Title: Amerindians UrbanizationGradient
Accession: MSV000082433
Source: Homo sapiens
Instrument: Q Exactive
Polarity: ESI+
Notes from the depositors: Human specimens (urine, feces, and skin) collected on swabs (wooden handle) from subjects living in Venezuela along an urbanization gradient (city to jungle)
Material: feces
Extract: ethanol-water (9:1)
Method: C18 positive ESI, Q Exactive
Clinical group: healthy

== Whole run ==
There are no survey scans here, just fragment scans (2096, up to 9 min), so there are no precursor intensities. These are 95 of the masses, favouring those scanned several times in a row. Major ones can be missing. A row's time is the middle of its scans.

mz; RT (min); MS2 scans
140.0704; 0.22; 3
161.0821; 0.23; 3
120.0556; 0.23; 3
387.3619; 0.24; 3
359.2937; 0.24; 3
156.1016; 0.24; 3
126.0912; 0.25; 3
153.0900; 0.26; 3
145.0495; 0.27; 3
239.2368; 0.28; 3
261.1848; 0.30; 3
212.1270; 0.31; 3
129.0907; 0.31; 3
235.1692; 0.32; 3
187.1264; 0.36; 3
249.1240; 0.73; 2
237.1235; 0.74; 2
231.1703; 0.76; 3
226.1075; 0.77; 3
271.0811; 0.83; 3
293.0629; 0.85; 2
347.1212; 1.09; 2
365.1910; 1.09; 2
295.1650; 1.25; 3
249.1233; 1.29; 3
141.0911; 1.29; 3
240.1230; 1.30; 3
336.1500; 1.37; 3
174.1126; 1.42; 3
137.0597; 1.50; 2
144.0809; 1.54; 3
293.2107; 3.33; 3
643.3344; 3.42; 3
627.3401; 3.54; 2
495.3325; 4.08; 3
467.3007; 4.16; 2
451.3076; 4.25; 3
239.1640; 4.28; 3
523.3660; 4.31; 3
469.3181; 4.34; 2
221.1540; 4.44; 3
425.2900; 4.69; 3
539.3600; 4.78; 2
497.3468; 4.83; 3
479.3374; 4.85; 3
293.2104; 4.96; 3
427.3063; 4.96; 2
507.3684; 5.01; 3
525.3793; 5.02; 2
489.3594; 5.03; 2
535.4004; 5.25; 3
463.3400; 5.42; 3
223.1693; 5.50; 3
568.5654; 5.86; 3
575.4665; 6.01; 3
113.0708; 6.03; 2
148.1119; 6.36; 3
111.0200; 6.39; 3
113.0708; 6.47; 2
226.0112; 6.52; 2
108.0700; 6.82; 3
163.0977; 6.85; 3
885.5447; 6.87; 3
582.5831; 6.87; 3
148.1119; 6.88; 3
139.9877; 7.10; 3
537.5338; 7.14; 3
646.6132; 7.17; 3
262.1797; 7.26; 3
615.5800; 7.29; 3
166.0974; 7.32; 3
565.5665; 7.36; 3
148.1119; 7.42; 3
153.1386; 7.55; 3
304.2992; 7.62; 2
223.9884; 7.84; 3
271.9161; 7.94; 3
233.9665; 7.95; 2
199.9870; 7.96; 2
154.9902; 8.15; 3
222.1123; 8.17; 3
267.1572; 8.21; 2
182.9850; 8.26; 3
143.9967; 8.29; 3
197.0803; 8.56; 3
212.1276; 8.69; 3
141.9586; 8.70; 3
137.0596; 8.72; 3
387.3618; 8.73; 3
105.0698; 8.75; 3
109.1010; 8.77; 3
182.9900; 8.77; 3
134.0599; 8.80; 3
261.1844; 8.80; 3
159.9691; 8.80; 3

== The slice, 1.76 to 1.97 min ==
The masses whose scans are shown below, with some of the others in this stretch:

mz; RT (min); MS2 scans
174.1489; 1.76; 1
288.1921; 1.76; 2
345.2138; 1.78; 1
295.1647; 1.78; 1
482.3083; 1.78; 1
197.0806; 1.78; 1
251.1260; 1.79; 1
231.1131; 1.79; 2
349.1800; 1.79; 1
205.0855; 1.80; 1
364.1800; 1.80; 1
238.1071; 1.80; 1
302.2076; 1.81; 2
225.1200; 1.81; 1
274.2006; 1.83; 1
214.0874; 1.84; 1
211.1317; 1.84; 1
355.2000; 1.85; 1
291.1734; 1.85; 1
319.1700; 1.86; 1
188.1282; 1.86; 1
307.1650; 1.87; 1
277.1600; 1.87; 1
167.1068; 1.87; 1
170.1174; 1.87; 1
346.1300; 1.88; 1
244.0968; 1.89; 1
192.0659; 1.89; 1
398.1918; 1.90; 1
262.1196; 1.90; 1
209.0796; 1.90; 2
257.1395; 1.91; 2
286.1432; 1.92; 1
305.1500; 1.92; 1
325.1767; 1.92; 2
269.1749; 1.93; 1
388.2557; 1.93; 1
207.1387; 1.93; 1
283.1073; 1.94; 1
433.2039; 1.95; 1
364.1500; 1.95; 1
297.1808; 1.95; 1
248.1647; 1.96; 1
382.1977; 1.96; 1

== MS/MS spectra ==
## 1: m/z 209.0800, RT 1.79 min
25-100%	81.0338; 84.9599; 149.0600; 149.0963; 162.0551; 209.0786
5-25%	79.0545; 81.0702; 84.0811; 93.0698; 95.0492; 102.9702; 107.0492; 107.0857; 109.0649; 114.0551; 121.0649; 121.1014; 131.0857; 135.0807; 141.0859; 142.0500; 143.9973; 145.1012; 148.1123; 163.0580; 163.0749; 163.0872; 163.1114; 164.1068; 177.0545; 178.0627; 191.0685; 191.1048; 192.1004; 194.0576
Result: Mass differences fit CH2O2 to 163.0749, C2H4O2 to 149.0600, C2H2O3 to 135.0807. Fragments with one fitting formula: 142.0500 C6H8NO3+, 131.0857 C10H11+, 114.0551 C5H8NO2+, 107.0857 C8H11+, 93.0698 C7H9+, 81.0702 C6H9+, 79.0545 C6H7+.

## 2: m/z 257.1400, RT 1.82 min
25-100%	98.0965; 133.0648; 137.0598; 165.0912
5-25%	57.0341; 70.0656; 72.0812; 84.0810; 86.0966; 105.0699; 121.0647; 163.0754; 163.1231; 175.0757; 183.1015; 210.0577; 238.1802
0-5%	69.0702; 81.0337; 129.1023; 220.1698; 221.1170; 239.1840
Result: Fragments with one fitting formula: 105.0699 C8H9+, 98.0965 C6H12N+, 86.0966 C5H12N+, 84.0810 C5H10N+, 72.0812 C4H10N+, 70.0656 C4H8N+, 57.0341 C3H5O+. Possible markers: 84.0810 (lysine or pipecolate immonium).

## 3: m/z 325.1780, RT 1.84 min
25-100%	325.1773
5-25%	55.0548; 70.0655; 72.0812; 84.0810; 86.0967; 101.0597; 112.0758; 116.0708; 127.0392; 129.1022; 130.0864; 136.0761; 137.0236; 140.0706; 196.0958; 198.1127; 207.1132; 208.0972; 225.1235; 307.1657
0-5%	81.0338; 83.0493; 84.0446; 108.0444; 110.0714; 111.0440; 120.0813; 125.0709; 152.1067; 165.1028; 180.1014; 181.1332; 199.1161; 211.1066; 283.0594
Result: Best ion formula, uncertain: C16H25N2O5+. This ion alone may not settle the call.
Peak formulas, by exact mass: 55.0548 = C4H7+ | 70.0655 = C4H8N+ | 72.0812 = C4H10N+ | 81.0338 = C5H5O+ | 83.0493 = C5H7O+ | 84.0446 = C4H6NO+ | 84.0810 = C5H10N+ | 86.0967 = C5H12N+ | 101.0597 = C5H9O2+ | 108.0444 = C6H6NO+ | 111.0440 = C6H7O2+ | 112.0758 = C6H10NO+ | 116.0708 = C5H10NO2+ | 120.0813 = C8H10N+ | 125.0709 = C6H9N2O+ | 127.0392 = C6H7O3+ | 129.1022 = C6H13N2O+ | 130.0864 = C6H12NO2+ | 136.0761 = C8H10NO+ | 137.0236 = C7H5O3+ | 140.0706 = C7H10NO2+ | 152.1067 = C9H14NO+ | 165.1028 = C9H13N2O+ | 180.1014 = C10H14NO2+ | 181.1332 = C10H17N2O+ | 196.0958 = C10H14NO3+ | 198.1127 = C10H16NO3+ | 207.1132 = C11H15N2O2+ | 208.0972 = C11H14NO3+ | 211.1066 = C10H15N2O3+ | 225.1235 = C11H17N2O3+ | 307.1657 = C16H23N2O4+ (loss of H2O) | 325.1773 = C16H25N2O5+ (precursor)

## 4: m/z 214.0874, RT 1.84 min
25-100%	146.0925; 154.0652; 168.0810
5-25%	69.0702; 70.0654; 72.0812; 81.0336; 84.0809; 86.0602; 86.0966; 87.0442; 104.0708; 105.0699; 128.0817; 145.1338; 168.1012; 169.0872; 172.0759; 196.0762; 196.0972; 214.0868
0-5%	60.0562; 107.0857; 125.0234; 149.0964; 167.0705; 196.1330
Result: Best ion formula, uncertain: C13H12NO2+. This scan alone may not settle the call.

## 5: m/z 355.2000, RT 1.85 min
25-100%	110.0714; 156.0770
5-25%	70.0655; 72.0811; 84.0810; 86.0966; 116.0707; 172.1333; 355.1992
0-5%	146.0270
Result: Best ion formula, uncertain: C16H27N4O5+.
Peak formulas, by exact mass: 70.0655 = C4H8N+ | 72.0811 = C4H10N+ | 84.0810 = C5H10N+ | 86.0966 = C5H12N+ | 110.0714 = C5H8N3+ | 116.0707 = C5H10NO2+ | 156.0770 = C6H10N3O2+ | 172.1333 = C9H18NO2+ | 355.1992 = C16H27N4O5+ (precursor)

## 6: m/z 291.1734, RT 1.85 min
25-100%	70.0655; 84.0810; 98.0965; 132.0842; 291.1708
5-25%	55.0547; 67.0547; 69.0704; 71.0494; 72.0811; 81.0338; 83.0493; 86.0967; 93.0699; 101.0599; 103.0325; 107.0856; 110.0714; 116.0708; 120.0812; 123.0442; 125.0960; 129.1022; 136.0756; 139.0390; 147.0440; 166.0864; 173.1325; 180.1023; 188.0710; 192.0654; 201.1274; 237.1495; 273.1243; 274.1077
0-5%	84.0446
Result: Tentative formulas, best first: C13H27N2O3S+, score 0.90. If right, neutral C13H26N2O3S, [M+H]+. Assuming C13H27N2O3S+: assigned ions: 180.1023 C10H14NO2+, 147.0440 C9H7O2+, 139.0390 C7H7O3+, 136.0756 C8H10NO+, 132.0842 C6H14NS+, 129.1022 C6H13N2O+, 125.0960 C8H13O+, 123.0442 C7H7O2+, 120.0812 C8H10N+, 116.0708 C5H10NO2+, 107.0856 C8H11+, 103.0325 C3H7N2S+, 101.0599 C5H9O2+, 98.0965 C6H12N+, 93.0699 C7H9+, 86.0967 C5H12N+, 84.0810 C5H10N+, 84.0446 C4H6NO+, 83.0493 C5H7O+, 81.0338 C5H5O+, 72.0811 C4H10N+, 71.0494 C4H7O+, 70.0655 C4H8N+, 69.0704 C5H9+, 67.0547 C5H7+, 55.0547 C4H7+.

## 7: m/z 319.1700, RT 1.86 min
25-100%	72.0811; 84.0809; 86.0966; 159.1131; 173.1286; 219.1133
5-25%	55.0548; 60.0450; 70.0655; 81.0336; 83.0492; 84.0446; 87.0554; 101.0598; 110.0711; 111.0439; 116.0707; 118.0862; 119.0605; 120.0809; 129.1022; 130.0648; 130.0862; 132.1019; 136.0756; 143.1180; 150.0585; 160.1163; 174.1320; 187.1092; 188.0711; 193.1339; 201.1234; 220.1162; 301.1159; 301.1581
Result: Tentative formulas, best first: C14H27N2O4S+, score 0.13. Fragments with one fitting formula: 130.0648 C9H8N+, 120.0809 C8H10N+, 118.0862 C5H12NO2+, 116.0707 C5H10NO2+, 87.0554 C3H7N2O+, 86.0966 C5H12N+, 84.0809 C5H10N+, 84.0446 C4H6NO+, 72.0811 C4H10N+, 70.0655 C4H8N+, 60.0450 C2H6NO+, 55.0548 C4H7+. Possible markers: 86.0966 (leucine or isoleucine immonium), 84.0809 (lysine or pipecolate immonium), 70.0655 (proline immonium).

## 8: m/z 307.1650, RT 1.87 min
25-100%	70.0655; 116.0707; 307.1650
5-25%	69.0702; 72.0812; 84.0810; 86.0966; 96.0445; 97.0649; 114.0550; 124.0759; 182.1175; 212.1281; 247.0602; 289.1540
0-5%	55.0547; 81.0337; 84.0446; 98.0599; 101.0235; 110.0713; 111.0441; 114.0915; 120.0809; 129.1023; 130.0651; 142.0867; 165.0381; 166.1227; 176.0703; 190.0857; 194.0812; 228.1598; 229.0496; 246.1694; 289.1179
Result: Composition C16H23N2O4+; not identified further.
Peak formulas, by exact mass: 55.0547 = C4H7+ | 69.0702 = C5H9+ | 70.0655 = C4H8N+ | 72.0812 = C4H10N+ | 81.0337 = C5H5O+ | 84.0446 = C4H6NO+ | 84.0810 = C5H10N+ | 86.0966 = C5H12N+ | 96.0445 = C5H6NO+ | 97.0649 = C6H9O+ | 98.0599 = C5H8NO+ | 101.0235 = C4H5O3+ | 111.0441 = C6H7O2+ | 114.0550 = C5H8NO2+ | 114.0915 = C6H12NO+ | 116.0707 = C5H10NO2+ | 120.0809 = C8H10N+ | 124.0759 = C7H10NO+ | 129.1023 = C6H13N2O+ | 130.0651 = C9H8N+ | 142.0867 = C7H12NO2+ | 166.1227 = C10H16NO+ | 176.0703 = C10H10NO2+ | 182.1175 = C10H16NO2+ | 190.0857 = C11H12NO2+ | 194.0812 = C10H12NO3+ | 212.1281 = C11H18NO3+ (loss of C5H5NO) | 289.1540 = C16H21N2O3+ (loss of H2O) | 307.1650 = C16H23N2O4+ (precursor)

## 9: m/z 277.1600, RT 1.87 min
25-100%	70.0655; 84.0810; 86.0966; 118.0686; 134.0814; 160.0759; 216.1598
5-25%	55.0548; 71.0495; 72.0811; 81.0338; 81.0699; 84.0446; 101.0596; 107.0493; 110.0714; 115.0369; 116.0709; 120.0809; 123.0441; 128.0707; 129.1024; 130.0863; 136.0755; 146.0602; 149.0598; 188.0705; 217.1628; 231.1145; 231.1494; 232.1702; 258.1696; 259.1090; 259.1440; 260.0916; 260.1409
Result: Fragments with one fitting formula: 134.0814 C5H12NO3+, 116.0709 C5H10NO2+, 86.0966 C5H12N+, 84.0810 C5H10N+, 84.0446 C4H6NO+, 81.0699 C6H9+, 72.0811 C4H10N+, 70.0655 C4H8N+, 55.0548 C4H7+. Possible markers: 86.0966 (leucine or isoleucine immonium), 84.0810 (lysine or pipecolate immonium), 70.0655 (proline immonium).

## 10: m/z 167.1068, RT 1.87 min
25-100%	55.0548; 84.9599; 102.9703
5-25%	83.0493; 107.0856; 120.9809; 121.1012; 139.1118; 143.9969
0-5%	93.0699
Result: Composition C10H15O2+; not identified further. Some main peaks are unassigned, so the spectrum may be mixed.

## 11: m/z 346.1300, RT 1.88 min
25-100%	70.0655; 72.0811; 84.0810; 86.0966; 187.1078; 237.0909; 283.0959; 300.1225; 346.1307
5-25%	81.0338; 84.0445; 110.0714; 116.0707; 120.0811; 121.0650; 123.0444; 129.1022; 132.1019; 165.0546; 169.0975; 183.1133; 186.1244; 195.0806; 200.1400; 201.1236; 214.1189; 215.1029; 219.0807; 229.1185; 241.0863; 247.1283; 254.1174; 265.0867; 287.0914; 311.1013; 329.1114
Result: Fragments with one fitting formula: 120.0811 C8H10N+, 116.0707 C5H10NO2+, 86.0966 C5H12N+, 84.0810 C5H10N+, 84.0445 C4H6NO+, 72.0811 C4H10N+, 70.0655 C4H8N+. Possible markers: 86.0966 (leucine or isoleucine immonium), 84.0810 (lysine or pipecolate immonium), 70.0655 (proline immonium).

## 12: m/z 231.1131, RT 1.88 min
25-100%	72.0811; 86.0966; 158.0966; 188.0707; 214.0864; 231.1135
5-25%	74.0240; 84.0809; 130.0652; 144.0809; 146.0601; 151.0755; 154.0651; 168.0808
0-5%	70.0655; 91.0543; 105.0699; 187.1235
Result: Level 3: C13H14N2O2 | [M+H]+ | Tetrahydroharman-3-carboxylic acid or isomer | CC1NC(C(=O)O)Cc2c1[nH]c1ccccc21.
Peak formulas, by exact mass: 74.0240 = C2H4NO2+ | 130.0652 = C9H8N+ | 144.0809 = C10H10N+ (loss of C3H5NO2) | 146.0601 = C9H8NO+ (loss of C4H7NO) | 154.0651 = C11H8N+ (loss of C2H7NO2) | 158.0966 = C11H12N+ (loss of C2H3NO2) | 168.0808 = C12H10N+ (loss of CH5NO2) | 187.1235 = C12H15N2+ (loss of CO2) | 188.0707 = C11H10NO2+ (loss of C2H5N) | 214.0864 = C13H12NO2+ (loss of NH3) | 231.1135 = C13H15N2O2+ (precursor)

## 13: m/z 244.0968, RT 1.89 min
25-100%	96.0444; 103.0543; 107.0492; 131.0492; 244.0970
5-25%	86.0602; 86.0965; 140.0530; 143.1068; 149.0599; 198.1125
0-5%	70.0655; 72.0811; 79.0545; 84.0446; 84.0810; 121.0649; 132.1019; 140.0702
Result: Best ion formula, uncertain: C14H14NO3+.
Peak formulas, by exact mass: 70.0655 = C4H8N+ | 79.0545 = C6H7+ | 84.0446 = C4H6NO+ | 86.0602 = C4H8NO+ | 96.0444 = C5H6NO+ | 103.0543 = C8H7+ | 107.0492 = C7H7O+ | 121.0649 = C8H9O+ | 131.0492 = C9H7O+ | 140.0702 = C7H10NO2+ | 149.0599 = C9H9O2+ (loss of C5H5NO) | 244.0970 = C14H14NO3+ (precursor)

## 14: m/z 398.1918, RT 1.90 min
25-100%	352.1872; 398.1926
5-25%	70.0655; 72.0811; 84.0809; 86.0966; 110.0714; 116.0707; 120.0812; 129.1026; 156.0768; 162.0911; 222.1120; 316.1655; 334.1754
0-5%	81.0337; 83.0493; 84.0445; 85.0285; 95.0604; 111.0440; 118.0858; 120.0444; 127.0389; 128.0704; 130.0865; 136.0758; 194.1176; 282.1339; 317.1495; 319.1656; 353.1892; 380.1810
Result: Best ion formula, uncertain: C18H28N3O7+.
Peak formulas, by exact mass: 70.0655 = C4H8N+ | 72.0811 = C4H10N+ | 81.0337 = C5H5O+ | 83.0493 = C5H7O+ | 84.0445 = C4H6NO+ | 84.0809 = C5H10N+ | 85.0285 = C4H5O2+ | 86.0966 = C5H12N+ | 95.0604 = C5H7N2+ | 110.0714 = C5H8N3+ | 111.0440 = C6H7O2+ | 116.0707 = C5H10NO2+ | 118.0858 = C5H12NO2+ | 120.0444 = C7H6NO+ | 120.0812 = C8H10N+ | 127.0389 = C6H7O3+ | 128.0704 = C6H10NO2+ | 129.1026 = C6H13N2O+ | 130.0865 = C6H12NO2+ | 136.0758 = C8H10NO+ | 156.0768 = C6H10N3O2+ | 162.0911 = C10H12NO+ | 194.1176 = C11H16NO2+ | 222.1120 = C12H16NO3+ | 282.1339 = C14H20NO5+ | 316.1655 = C17H22N3O3+ | 317.1495 = C17H21N2O4+ | 319.1656 = C17H23N2O4+ (loss of CH5NO3) | 334.1754 = C17H24N3O4+ (loss of CH2O2 + H2O) | 352.1872 = C17H26N3O5+ (loss of CH2O2) | 380.1810 = C18H26N3O6+ (loss of H2O) | 398.1926 = C18H28N3O7+ (precursor)

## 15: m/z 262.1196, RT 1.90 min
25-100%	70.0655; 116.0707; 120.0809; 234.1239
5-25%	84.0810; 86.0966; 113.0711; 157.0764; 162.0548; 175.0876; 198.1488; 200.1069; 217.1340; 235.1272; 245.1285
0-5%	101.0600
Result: Best ion formula, uncertain: C13H16N3O3+.
Peak formulas, by exact mass: 70.0655 = C4H8N+ | 84.0810 = C5H10N+ | 86.0966 = C5H12N+ | 101.0600 = C5H9O2+ | 113.0711 = C5H9N2O+ | 116.0707 = C5H10NO2+ | 120.0809 = C8H10N+ | 157.0764 = C10H9N2+ | 162.0548 = C9H8NO2+ | 175.0876 = C10H11N2O+ (loss of C3H5NO2) | 234.1239 = C12H16N3O2+ (loss of CO)

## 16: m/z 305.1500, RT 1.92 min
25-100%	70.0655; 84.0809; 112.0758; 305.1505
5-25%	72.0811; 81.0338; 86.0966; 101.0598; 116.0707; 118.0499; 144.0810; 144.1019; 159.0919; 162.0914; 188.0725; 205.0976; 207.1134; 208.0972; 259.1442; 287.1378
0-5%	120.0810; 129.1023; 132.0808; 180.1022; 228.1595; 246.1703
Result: Likely formula C16H20N2O4 ([M+H]+, ion C16H21N2O4+). This scan alone may not settle the call.
Peak formulas, by exact mass: 70.0655 = C4H8N+ | 72.0811 = C4H10N+ | 81.0338 = C5H5O+ | 84.0809 = C5H10N+ | 86.0966 = C5H12N+ | 101.0598 = C5H9O2+ | 112.0758 = C6H10NO+ | 116.0707 = C5H10NO2+ | 118.0499 = C4H8NO3+ | 120.0810 = C8H10N+ | 129.1023 = C6H13N2O+ | 132.0808 = C9H10N+ | 144.0810 = C10H10N+ | 144.1019 = C7H14NO2+ | 159.0919 = C10H11N2+ | 162.0914 = C10H12NO+ | 180.1022 = C10H14NO2+ | 205.0976 = C11H13N2O2+ | 207.1134 = C11H15N2O2+ (loss of C5H6O2) | 208.0972 = C11H14NO3+ (loss of C5H7NO) | 259.1442 = C15H19N2O2+ (loss of CH2O2) | 287.1378 = C16H19N2O3+ (loss of H2O) | 305.1505 = C16H21N2O4+ (precursor)

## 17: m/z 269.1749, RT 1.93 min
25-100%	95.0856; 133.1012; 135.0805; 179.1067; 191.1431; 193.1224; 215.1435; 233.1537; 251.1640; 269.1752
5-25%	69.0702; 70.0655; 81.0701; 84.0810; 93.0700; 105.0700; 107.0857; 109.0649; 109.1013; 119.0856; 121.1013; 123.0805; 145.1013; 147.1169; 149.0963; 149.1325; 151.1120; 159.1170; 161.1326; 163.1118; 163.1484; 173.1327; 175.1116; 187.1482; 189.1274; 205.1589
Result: Mass differences fit H2O to 251.1640, 2 H2O to 233.1537, 3 H2O to 215.1435, CH2O2 + H2O to 205.1589. Fragments with one fitting formula: 163.1484 C12H19+, 161.1326 C12H17+, 149.1325 C11H17+, 147.1169 C11H15+, 133.1012 C10H13+, 119.0856 C9H11+, 109.1013 C8H13+, 107.0857 C8H11+, 105.0700 C8H9+, 95.0856 C7H11+, 93.0700 C7H9+, 84.0810 C5H10N+, 81.0701 C6H9+, 70.0655 C4H8N+, 69.0702 C5H9+. Possible markers: 84.0810 (lysine or pipecolate immonium), 70.0655 (proline immonium).

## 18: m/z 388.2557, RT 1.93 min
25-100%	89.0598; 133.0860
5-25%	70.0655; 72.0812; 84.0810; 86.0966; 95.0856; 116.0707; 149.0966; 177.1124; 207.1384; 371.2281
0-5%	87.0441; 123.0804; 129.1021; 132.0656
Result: [M+NH4]+ of C16H34O9, probably Octaethylene glycol, OCCOCCOCCOCCOCCOCCOCCOCCO.
Possible structures for C16H34O9 [M+NH4]+ (probability): Octaethylene glycol, OCCOCCOCCOCCOCCOCCOCCOCCO: 87% | not listed: 13%
Peak formulas, by exact mass: 87.0441 = C4H7O2+ | 89.0598 = C4H9O2+ | 95.0856 = C7H11+ | 123.0804 = C8H11O+ | 133.0860 = C6H13O3+ | 149.0966 = C10H13O+ | 177.1124 = C8H17O4+ | 207.1384 = C13H19O2+ | 371.2281 = C16H35O9+ (loss of NH3)

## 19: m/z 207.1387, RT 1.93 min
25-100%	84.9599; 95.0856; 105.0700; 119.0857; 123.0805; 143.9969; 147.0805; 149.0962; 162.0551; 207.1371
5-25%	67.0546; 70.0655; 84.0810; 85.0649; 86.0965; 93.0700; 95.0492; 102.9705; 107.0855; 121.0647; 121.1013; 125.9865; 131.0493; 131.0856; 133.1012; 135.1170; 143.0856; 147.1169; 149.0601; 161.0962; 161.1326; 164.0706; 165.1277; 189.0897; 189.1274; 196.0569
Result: Mass differences fit H2O to 189.1274, CH2O2 to 161.1326, C2H6O to 161.0962, C2H4O2 to 147.1169. Fragments with one fitting formula: 161.1326 C12H17+, 147.1169 C11H15+, 135.1170 C10H15+, 133.1012 C10H13+, 131.0856 C10H11+, 119.0857 C9H11+, 107.0855 C8H11+, 105.0700 C8H9+, 95.0856 C7H11+, 93.0700 C7H9+, 86.0965 C5H12N+, 84.0810 C5H10N+, 70.0655 C4H8N+, 67.0546 C5H7+. Possible markers: 86.0965 (leucine or isoleucine immonium), 84.0810 (lysine or pipecolate immonium).

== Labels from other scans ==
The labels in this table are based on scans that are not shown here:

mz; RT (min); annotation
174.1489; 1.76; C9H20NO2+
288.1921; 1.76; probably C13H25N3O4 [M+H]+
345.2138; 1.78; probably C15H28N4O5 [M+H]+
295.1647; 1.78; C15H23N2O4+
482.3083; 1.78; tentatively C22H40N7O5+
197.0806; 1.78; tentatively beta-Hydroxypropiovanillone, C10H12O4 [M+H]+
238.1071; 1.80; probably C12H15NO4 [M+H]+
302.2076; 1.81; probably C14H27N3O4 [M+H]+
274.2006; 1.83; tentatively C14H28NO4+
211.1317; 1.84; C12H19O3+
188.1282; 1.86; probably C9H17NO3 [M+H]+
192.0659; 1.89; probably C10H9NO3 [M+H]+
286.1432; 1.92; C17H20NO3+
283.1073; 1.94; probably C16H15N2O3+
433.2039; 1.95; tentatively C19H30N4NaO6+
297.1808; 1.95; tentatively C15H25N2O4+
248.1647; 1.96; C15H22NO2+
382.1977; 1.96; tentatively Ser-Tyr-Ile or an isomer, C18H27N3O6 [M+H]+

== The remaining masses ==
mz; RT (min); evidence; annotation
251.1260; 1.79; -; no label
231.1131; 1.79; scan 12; tentatively Tetrahydroharman-3-carboxylic acid or an isomer, C13H14N2O2 [M+H]+
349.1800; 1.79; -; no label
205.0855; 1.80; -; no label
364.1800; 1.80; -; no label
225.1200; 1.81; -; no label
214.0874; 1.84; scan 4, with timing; probably [M+H-NH3]+ of the molecule that gives 231.1131 (tentatively Tetrahydroharman-3-carboxylic acid or an isomer)
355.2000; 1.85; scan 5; tentatively C16H27N4O5+
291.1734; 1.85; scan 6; no label
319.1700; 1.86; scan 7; no label
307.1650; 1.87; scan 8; C16H23N2O4+
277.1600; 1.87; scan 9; no label
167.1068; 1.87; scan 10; probably C10H15O2+ (the spectrum may be mixed)
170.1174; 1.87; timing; probably [M+H-H2O]+ of the molecule that gives 188.1282 (C9H17NO3)
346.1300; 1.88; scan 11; no label
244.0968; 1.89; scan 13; tentatively C14H14NO3+
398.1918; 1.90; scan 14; tentatively C18H28N3O7+
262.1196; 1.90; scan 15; tentatively C13H16N3O3+
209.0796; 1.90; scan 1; no label
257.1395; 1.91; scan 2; no label
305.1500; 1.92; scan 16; probably C16H20N2O4 [M+H]+
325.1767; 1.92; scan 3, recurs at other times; tentatively C16H25N2O5+ (perhaps background, or a peak's tail)
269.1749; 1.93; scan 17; no label
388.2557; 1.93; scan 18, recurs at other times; likely Octaethylene glycol, C16H34O9 [M+NH4]+, usually a lab contaminant (perhaps background, or a peak's tail)
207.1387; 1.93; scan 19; no label
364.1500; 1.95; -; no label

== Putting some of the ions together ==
- At 1.79 min, 2 masses probably come from one molecule, tentatively Tetrahydroharman-3-carboxylic acid or an isomer (C13H14N2O2): 231.1131 [M+H]+ and 214.0874 [M+H-NH3]+.
- At 1.86 min, 2 masses probably come from one molecule, C9H17NO3: 188.1282 [M+H]+ and 170.1174 [M+H-H2O]+.